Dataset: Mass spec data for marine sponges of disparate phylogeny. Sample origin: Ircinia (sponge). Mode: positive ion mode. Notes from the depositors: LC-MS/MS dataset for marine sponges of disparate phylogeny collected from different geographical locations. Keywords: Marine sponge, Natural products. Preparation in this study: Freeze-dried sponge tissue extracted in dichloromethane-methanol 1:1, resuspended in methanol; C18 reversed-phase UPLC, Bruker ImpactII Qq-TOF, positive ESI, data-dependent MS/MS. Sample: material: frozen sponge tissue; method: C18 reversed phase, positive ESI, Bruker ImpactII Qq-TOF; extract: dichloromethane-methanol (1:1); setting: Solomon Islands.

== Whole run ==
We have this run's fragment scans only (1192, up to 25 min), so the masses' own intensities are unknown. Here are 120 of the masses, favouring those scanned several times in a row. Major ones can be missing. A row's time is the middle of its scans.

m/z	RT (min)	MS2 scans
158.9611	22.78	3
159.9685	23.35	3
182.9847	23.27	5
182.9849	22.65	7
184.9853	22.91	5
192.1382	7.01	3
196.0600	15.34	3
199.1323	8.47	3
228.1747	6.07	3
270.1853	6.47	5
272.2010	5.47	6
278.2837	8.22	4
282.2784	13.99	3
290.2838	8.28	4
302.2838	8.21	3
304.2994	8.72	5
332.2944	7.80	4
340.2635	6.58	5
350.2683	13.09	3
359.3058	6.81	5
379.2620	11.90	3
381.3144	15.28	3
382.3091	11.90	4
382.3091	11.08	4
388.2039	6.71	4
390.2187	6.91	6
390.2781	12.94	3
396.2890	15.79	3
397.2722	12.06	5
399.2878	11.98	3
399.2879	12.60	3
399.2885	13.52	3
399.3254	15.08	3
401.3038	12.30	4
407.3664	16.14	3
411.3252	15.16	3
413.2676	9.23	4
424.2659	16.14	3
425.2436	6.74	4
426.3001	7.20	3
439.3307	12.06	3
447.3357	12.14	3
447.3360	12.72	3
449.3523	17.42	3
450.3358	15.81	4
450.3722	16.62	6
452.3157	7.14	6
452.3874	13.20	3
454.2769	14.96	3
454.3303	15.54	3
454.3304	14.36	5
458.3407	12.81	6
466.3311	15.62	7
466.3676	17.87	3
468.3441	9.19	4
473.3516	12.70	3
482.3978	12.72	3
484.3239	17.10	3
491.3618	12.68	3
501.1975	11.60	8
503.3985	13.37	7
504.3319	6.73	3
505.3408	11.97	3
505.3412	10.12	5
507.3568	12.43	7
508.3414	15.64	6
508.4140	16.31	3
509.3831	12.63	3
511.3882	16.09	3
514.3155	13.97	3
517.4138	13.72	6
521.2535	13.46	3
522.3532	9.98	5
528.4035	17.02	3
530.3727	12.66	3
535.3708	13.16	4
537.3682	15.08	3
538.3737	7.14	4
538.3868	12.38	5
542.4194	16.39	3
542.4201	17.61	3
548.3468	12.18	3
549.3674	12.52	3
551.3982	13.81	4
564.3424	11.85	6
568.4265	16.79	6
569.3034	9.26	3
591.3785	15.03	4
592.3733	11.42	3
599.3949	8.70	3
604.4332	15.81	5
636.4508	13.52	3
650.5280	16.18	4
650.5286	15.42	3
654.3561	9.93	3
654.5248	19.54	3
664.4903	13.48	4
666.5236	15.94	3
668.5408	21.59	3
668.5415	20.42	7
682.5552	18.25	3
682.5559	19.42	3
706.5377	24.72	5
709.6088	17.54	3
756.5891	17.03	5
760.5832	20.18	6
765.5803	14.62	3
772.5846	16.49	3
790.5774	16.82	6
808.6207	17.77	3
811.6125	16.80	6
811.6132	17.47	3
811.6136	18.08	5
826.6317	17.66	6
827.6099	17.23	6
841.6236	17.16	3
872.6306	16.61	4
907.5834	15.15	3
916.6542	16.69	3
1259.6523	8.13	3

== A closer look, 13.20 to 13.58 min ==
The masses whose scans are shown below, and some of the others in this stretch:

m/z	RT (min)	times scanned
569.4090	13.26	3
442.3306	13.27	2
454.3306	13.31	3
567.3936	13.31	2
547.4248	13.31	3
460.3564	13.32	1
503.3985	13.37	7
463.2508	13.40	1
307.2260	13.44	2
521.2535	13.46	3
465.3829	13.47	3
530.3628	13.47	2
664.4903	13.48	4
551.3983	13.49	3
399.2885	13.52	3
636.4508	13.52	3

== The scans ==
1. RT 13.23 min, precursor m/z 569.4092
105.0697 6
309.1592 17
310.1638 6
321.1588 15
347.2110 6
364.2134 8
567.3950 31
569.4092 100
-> Small ions: 105.0697 C8H9+. Formula candidates: C38H53N2O2+, score 0.37. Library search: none.

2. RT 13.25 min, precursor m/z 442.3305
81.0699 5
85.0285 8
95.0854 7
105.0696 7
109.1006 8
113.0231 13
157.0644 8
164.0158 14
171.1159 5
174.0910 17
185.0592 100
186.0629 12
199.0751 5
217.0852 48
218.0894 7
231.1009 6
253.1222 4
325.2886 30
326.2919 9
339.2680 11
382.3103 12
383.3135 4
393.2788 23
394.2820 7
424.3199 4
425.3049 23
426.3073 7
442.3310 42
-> The ion is C28H44NO3+. (p = 0.93).
Peaks:
  442.3310 C28H44NO3+ (precursor)
  425.3049 C28H41O3+ (loss of NH3)
  424.3199 C28H42NO2+ (loss of H2O)
  393.2788 C27H37O2+
  382.3103 C26H40NO+ (loss of C2H4O2)
  339.2680 C24H35O+
  325.2886 C24H37+
  231.1009 C14H15O3+
  217.0852 C13H13O3+
  199.0751 C13H11O2+
  185.0592 C12H9O2+
  174.0910 C11H12NO+
  171.1159 C13H15+
  157.0644 C11H9O+
  113.0231 C5H5O3+
  109.1006 C8H13+
  105.0696 C8H9+
  95.0854 C7H11+
  85.0285 C4H5O2+
  81.0699 C6H9+

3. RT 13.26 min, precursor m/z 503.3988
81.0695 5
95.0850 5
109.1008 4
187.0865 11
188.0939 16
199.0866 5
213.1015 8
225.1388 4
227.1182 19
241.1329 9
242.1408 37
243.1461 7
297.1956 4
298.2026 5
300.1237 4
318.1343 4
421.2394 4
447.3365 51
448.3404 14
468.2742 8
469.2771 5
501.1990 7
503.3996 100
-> Mass differences fit C4H8 to 447.3365. Small ions: 109.1008 C8H13+, 95.0850 C7H11+, 81.0695 C6H9+. Formula candidates: C34H51N2O+, score 0.36. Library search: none.

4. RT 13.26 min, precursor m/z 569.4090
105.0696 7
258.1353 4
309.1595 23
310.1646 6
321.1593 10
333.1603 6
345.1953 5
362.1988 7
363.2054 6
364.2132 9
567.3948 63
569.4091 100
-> Formula candidates: C38H53N2O2+, score 0.54. The first would be C38H52N2O2 as [M+H]+. Assuming C38H53N2O2+: assigned ions: 363.2054 C23H27N2O2+, 345.1953 C23H25N2O+, 333.1603 C21H21N2O2+, 321.1593 C20H21N2O2+, 309.1595 C19H21N2O2+, 105.0696 C8H9+. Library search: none.

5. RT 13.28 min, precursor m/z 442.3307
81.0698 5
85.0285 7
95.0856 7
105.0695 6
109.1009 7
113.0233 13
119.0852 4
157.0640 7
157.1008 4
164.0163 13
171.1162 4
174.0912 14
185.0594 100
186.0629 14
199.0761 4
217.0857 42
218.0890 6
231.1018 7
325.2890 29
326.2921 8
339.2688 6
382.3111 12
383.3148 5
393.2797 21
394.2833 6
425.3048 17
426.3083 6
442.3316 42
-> The ion is C28H44NO3+. (p = 0.93).
Peaks:
  442.3316 C28H44NO3+ (precursor)
  425.3048 C28H41O3+ (loss of NH3)
  382.3111 C26H40NO+ (loss of C2H4O2)
  339.2688 C24H35O+
  325.2890 C24H37+
  231.1018 C14H15O3+
  217.0857 C13H13O3+
  185.0594 C12H9O2+
  174.0912 C11H12NO+
  157.1008 C12H13+
  157.0640 C11H9O+
  113.0233 C5H5O3+
  109.1009 C8H13+
  105.0695 C8H9+
  95.0856 C7H11+
  85.0285 C4H5O2+
  81.0698 C6H9+

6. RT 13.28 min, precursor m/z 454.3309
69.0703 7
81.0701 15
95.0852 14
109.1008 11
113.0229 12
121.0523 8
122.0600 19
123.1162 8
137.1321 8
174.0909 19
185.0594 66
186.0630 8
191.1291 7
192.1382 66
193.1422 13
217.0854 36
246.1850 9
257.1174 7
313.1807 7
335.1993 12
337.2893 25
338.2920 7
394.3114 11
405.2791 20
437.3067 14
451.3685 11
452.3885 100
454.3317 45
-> Tentative composition C29H44NO3+. (p = 0.63).
Peaks:
  454.3317 C29H44NO3+ (precursor)
  405.2791 C28H37O2+
  337.2893 C25H37+
  257.1174 C16H17O3+
  246.1850 C16H24NO+
  217.0854 C13H13O3+
  192.1382 C12H18NO+
  185.0594 C12H9O2+
  174.0909 C11H12NO+
  137.1321 C10H17+
  123.1162 C9H15+
  122.0600 C7H8NO+
  113.0229 C5H5O3+
  109.1008 C8H13+
  95.0852 C7H11+
  81.0701 C6H9+
  69.0703 C5H9+

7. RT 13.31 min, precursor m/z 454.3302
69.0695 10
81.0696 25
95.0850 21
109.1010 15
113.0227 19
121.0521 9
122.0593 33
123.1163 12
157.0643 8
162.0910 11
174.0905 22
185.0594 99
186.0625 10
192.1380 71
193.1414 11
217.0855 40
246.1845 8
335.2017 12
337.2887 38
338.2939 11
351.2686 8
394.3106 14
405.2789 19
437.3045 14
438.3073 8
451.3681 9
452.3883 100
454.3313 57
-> Tentative composition C29H44NO3+. (p = 0.63).
Peaks:
  454.3313 C29H44NO3+ (precursor)
  437.3045 C29H41O3+ (loss of NH3)
  405.2789 C28H37O2+
  394.3106 C27H40NO+ (loss of C2H4O2)
  351.2686 C25H35O+
  337.2887 C25H37+
  246.1845 C16H24NO+
  217.0855 C13H13O3+
  192.1380 C12H18NO+
  185.0594 C12H9O2+
  174.0905 C11H12NO+
  162.0910 C10H12NO+
  157.0643 C11H9O+
  123.1163 C9H15+
  122.0593 C7H8NO+
  113.0227 C5H5O3+
  109.1010 C8H13+
  95.0850 C7H11+
  81.0696 C6H9+
  69.0695 C5H9+

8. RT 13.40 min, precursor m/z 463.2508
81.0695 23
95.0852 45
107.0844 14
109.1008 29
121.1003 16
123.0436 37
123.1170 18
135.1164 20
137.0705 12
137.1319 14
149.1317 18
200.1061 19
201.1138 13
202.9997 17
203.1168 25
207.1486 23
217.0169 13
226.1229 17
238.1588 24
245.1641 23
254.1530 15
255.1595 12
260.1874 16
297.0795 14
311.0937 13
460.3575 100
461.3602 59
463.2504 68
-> The ion is C26H39O5S+. A better scan would help confirm this.

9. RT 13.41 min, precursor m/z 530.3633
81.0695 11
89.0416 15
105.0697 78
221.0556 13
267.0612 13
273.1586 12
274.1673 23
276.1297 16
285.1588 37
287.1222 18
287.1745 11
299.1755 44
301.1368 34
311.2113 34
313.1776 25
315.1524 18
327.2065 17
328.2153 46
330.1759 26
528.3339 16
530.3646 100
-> Small ions: 105.0697 C8H9+, 81.0695 C6H9+. Formula: undetermined. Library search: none.

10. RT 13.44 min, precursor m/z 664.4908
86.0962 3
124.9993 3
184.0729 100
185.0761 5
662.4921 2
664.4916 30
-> Fragments are those of a phosphatidylcholine. Mass fits PC 27:0, C35H70NO8P, as [M+H]+. Sum composition; the individual chains are not resolved.
Peaks:
  664.4916 C35H71NO8P+ (precursor)
  184.0729 C5H15NO4P+

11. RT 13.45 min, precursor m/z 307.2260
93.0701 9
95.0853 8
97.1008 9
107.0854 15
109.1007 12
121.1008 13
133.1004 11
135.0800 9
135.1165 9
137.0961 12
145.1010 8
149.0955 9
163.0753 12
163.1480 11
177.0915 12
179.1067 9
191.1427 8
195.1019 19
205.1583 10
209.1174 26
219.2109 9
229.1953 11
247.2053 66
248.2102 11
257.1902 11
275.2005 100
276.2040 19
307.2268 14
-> Likely formula C19H30O3 ([M+H]+, ion C19H31O3+). (p = 0.87).
Peaks:
  307.2268 C19H31O3+ (precursor)
  275.2005 C18H27O2+ (loss of CH4O)
  257.1902 C18H25O+
  247.2053 C17H27O+ (loss of C2H4O2)
  229.1953 C17H25+ (loss of C2H6O3)
  219.2109 C16H27+ (loss of C3H4O3)
  209.1174 C12H17O3+ (loss of C7H14)
  205.1583 C14H21O+
  195.1019 C11H15O3+
  191.1427 C13H19O+
  179.1067 C11H15O2+
  177.0915 C11H13O2+
  163.1480 C12H19+
  163.0753 C10H11O2+
  149.0955 C10H13O+
  145.1010 C11H13+
  137.0961 C9H13O+
  135.1165 C10H15+
  135.0800 C9H11O+
  133.1004 C10H13+
  121.1008 C9H13+
  109.1007 C8H13+
  107.0854 C8H11+
  97.1008 C7H13+
  95.0853 C7H11+
  93.0701 C7H9+

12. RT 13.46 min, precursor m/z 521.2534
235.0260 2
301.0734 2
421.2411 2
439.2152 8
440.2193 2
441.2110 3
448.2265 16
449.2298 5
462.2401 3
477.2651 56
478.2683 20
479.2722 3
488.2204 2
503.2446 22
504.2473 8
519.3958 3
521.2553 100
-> Likely formula C32H32N4O3 ([M+H]+, ion C32H33N4O3+). (p = 0.71).
Peaks:
  521.2553 C32H33N4O3+ (precursor)
  503.2446 C32H31N4O2+ (loss of H2O)
  477.2651 C31H33N4O+ (loss of CO2)
  448.2265 C31H30NO2+ (loss of CH3N3O)

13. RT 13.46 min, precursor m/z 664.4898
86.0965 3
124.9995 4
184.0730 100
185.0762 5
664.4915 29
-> PC 27:0, C35H70NO8P, [M+H]+; phosphatidylcholine by its class-specific fragments.
Peaks:
  664.4915 C35H71NO8P+ (precursor)
  184.0730 C5H15NO4P+

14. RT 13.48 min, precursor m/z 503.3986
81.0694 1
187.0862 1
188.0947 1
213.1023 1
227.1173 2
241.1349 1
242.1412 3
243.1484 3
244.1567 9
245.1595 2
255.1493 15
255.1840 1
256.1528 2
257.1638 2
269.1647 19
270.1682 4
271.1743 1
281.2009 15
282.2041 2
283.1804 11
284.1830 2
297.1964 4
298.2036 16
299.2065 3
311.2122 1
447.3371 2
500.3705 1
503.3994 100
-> Tentative composition C34H51N2O+. (p = 0.66).
Peaks:
  503.3994 C34H51N2O+ (precursor)
  447.3371 C30H43N2O+ (loss of C4H8)
  298.2036 C19H26N2O+•
  297.1964 C19H25N2O+
  283.1804 C18H23N2O+
  281.2009 C19H25N2+
  269.1647 C17H21N2O+
  257.1638 C16H21N2O+
  255.1840 C17H23N2+
  255.1493 C16H19N2O+
  244.1567 C15H20N2O+•
  243.1484 C15H19N2O+
  242.1412 C15H18N2O+•
  227.1173 C14H15N2O+
  187.0862 C11H11N2O+
  81.0694 C6H9+

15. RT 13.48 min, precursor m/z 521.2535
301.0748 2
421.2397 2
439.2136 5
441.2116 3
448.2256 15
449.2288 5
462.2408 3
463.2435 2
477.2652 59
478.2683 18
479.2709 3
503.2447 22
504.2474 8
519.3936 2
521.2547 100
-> Likely formula C32H32N4O3 ([M+H]+, ion C32H33N4O3+). (p = 0.72).
Peaks:
  521.2547 C32H33N4O3+ (precursor)
  503.2447 C32H31N4O2+ (loss of H2O)
  477.2652 C31H33N4O+ (loss of CO2)
  448.2256 C31H30NO2+ (loss of CH3N3O)

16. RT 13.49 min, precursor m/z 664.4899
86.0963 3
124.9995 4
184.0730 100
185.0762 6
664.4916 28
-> phosphatidylcholine; PC 27:0; C35H70NO8P; [M+H]+.
Peaks:
  664.4916 C35H71NO8P+ (precursor)
  184.0730 C5H15NO4P+

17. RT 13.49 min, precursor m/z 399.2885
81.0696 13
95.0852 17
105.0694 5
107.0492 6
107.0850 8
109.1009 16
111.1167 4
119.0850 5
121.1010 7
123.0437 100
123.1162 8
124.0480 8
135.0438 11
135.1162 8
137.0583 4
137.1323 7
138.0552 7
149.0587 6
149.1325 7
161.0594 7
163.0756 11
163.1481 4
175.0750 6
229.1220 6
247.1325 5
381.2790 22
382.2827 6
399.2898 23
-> Likely formula C26H38O3 ([M+H]+, ion C26H39O3+). (p = 0.91).
Candidates for C26H38O3 [M+H]+, with the chance of each:
  CC(C)=CCCC(C)=CCCC(C)=CCC=C(C)CCc1cc(O)cc(O)c1O: 17%
  none of these: 83%
Peaks:
  399.2898 C26H39O3+ (precursor)
  381.2790 C26H37O2+ (loss of H2O)
  247.1325 C15H19O3+
  229.1220 C15H17O2+
  175.0750 C11H11O2+
  163.1481 C12H19+
  163.0756 C10H11O2+
  161.0594 C10H9O2+
  149.1325 C11H17+
  149.0587 C9H9O2+
  137.1323 C10H17+
  135.1162 C10H15+
  135.0438 C8H7O2+
  123.1162 C9H15+
  123.0437 C7H7O2+
  121.1010 C9H13+
  119.0850 C9H11+
  111.1167 C8H15+
  109.1009 C8H13+
  107.0850 C8H11+
  107.0492 C7H7O+
  105.0694 C8H9+
  95.0852 C7H11+
  81.0696 C6H9+

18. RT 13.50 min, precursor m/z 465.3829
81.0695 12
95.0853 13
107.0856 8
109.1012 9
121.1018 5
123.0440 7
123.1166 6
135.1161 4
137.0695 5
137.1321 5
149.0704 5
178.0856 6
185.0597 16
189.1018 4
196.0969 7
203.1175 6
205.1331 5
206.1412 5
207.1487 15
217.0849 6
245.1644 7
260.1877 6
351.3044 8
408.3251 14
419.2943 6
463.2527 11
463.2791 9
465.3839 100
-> Small ions: 137.1321 C10H17+, 135.1161 C10H15+, 123.1166 C9H15+, 123.0440 C7H7O2+, 109.1012 C8H13+, 107.0856 C8H11+, 95.0853 C7H11+, 81.0695 C6H9+. Formula: undetermined. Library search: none.

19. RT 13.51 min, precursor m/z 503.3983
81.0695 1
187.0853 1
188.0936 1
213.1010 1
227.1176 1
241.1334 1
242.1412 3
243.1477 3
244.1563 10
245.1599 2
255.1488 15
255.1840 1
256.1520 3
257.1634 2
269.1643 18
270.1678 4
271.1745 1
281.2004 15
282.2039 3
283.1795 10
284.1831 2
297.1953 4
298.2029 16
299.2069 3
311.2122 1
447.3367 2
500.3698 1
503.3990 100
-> Tentative composition C34H51N2O+. (p = 0.66).
Peaks:
  503.3990 C34H51N2O+ (precursor)
  447.3367 C30H43N2O+ (loss of C4H8)
  311.2122 C20H27N2O+
  298.2029 C19H26N2O+•
  297.1953 C19H25N2O+
  283.1795 C18H23N2O+
  281.2004 C19H25N2+
  269.1643 C17H21N2O+
  257.1634 C16H21N2O+
  255.1840 C17H23N2+
  255.1488 C16H19N2O+
  244.1563 C15H20N2O+•
  243.1477 C15H19N2O+
  242.1412 C15H18N2O+•
  241.1334 C15H17N2O+
  227.1176 C14H15N2O+
  187.0853 C11H11N2O+

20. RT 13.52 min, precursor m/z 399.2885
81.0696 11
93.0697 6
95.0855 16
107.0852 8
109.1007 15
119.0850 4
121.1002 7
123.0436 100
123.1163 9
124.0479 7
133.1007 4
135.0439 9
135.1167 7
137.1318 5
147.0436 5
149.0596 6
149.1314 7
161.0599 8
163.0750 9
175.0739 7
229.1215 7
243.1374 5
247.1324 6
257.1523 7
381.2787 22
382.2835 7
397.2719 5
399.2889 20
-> Likely formula C26H38O3 ([M+H]+, ion C26H39O3+). (p = 0.91).
Candidates for C26H38O3 [M+H]+, with the chance of each:
  CC(C)=CCCC(C)=CCCC(C)=CCC=C(C)CCc1cc(O)cc(O)c1O: 17%
  none of these: 83%
Peaks:
  399.2889 C26H39O3+ (precursor)
  381.2787 C26H37O2+ (loss of H2O)
  257.1523 C17H21O2+
  247.1324 C15H19O3+
  243.1374 C16H19O2+
  229.1215 C15H17O2+
  175.0739 C11H11O2+
  163.0750 C10H11O2+
  161.0599 C10H9O2+
  149.1314 C11H17+
  149.0596 C9H9O2+
  147.0436 C9H7O2+
  137.1318 C10H17+
  135.1167 C10H15+
  135.0439 C8H7O2+
  133.1007 C10H13+
  123.1163 C9H15+
  123.0436 C7H7O2+
  121.1002 C9H13+
  109.1007 C8H13+
  107.0852 C8H11+
  95.0855 C7H11+
  93.0697 C7H9+
  81.0696 C6H9+

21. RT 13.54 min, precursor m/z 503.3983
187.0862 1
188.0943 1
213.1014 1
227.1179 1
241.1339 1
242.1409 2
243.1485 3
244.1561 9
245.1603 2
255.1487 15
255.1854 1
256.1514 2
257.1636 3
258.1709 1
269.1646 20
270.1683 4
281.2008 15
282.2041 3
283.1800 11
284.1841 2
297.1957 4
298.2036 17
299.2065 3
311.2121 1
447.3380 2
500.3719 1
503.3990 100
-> Tentative composition C34H51N2O+. (p = 0.66).
Peaks:
  503.3990 C34H51N2O+ (precursor)
  298.2036 C19H26N2O+•
  297.1957 C19H25N2O+
  283.1800 C18H23N2O+
  281.2008 C19H25N2+
  269.1646 C17H21N2O+
  257.1636 C16H21N2O+
  255.1487 C16H19N2O+
  244.1561 C15H20N2O+•
  243.1485 C15H19N2O+
  242.1409 C15H18N2O+•
  241.1339 C15H17N2O+
  227.1179 C14H15N2O+
  187.0862 C11H11N2O+

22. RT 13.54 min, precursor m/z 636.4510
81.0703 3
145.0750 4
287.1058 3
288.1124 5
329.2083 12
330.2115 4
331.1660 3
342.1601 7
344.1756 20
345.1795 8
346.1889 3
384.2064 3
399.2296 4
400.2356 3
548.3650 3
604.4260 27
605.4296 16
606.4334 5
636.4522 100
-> Mass differences fit CH4O to 604.4260. Small ions: 145.0750 C9H9N2+, 81.0703 C6H9+. Formula: undetermined. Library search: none.

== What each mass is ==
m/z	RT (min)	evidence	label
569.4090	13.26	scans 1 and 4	not assigned
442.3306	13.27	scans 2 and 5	C28H44NO3+
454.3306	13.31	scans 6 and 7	tentatively C29H44NO3+
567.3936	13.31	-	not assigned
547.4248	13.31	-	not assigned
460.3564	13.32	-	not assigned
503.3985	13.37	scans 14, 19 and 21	tentatively C34H51N2O+
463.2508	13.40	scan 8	probably C26H39O5S+
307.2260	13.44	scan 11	probably C19H30O3 [M+H]+
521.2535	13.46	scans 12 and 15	probably C32H32N4O3 [M+H]+
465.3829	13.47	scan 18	not assigned
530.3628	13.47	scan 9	not assigned
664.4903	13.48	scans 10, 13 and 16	PC 27:0, C35H70NO8P [M+H]+
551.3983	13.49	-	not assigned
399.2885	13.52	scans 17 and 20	probably C26H38O3 [M+H]+
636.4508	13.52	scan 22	not assigned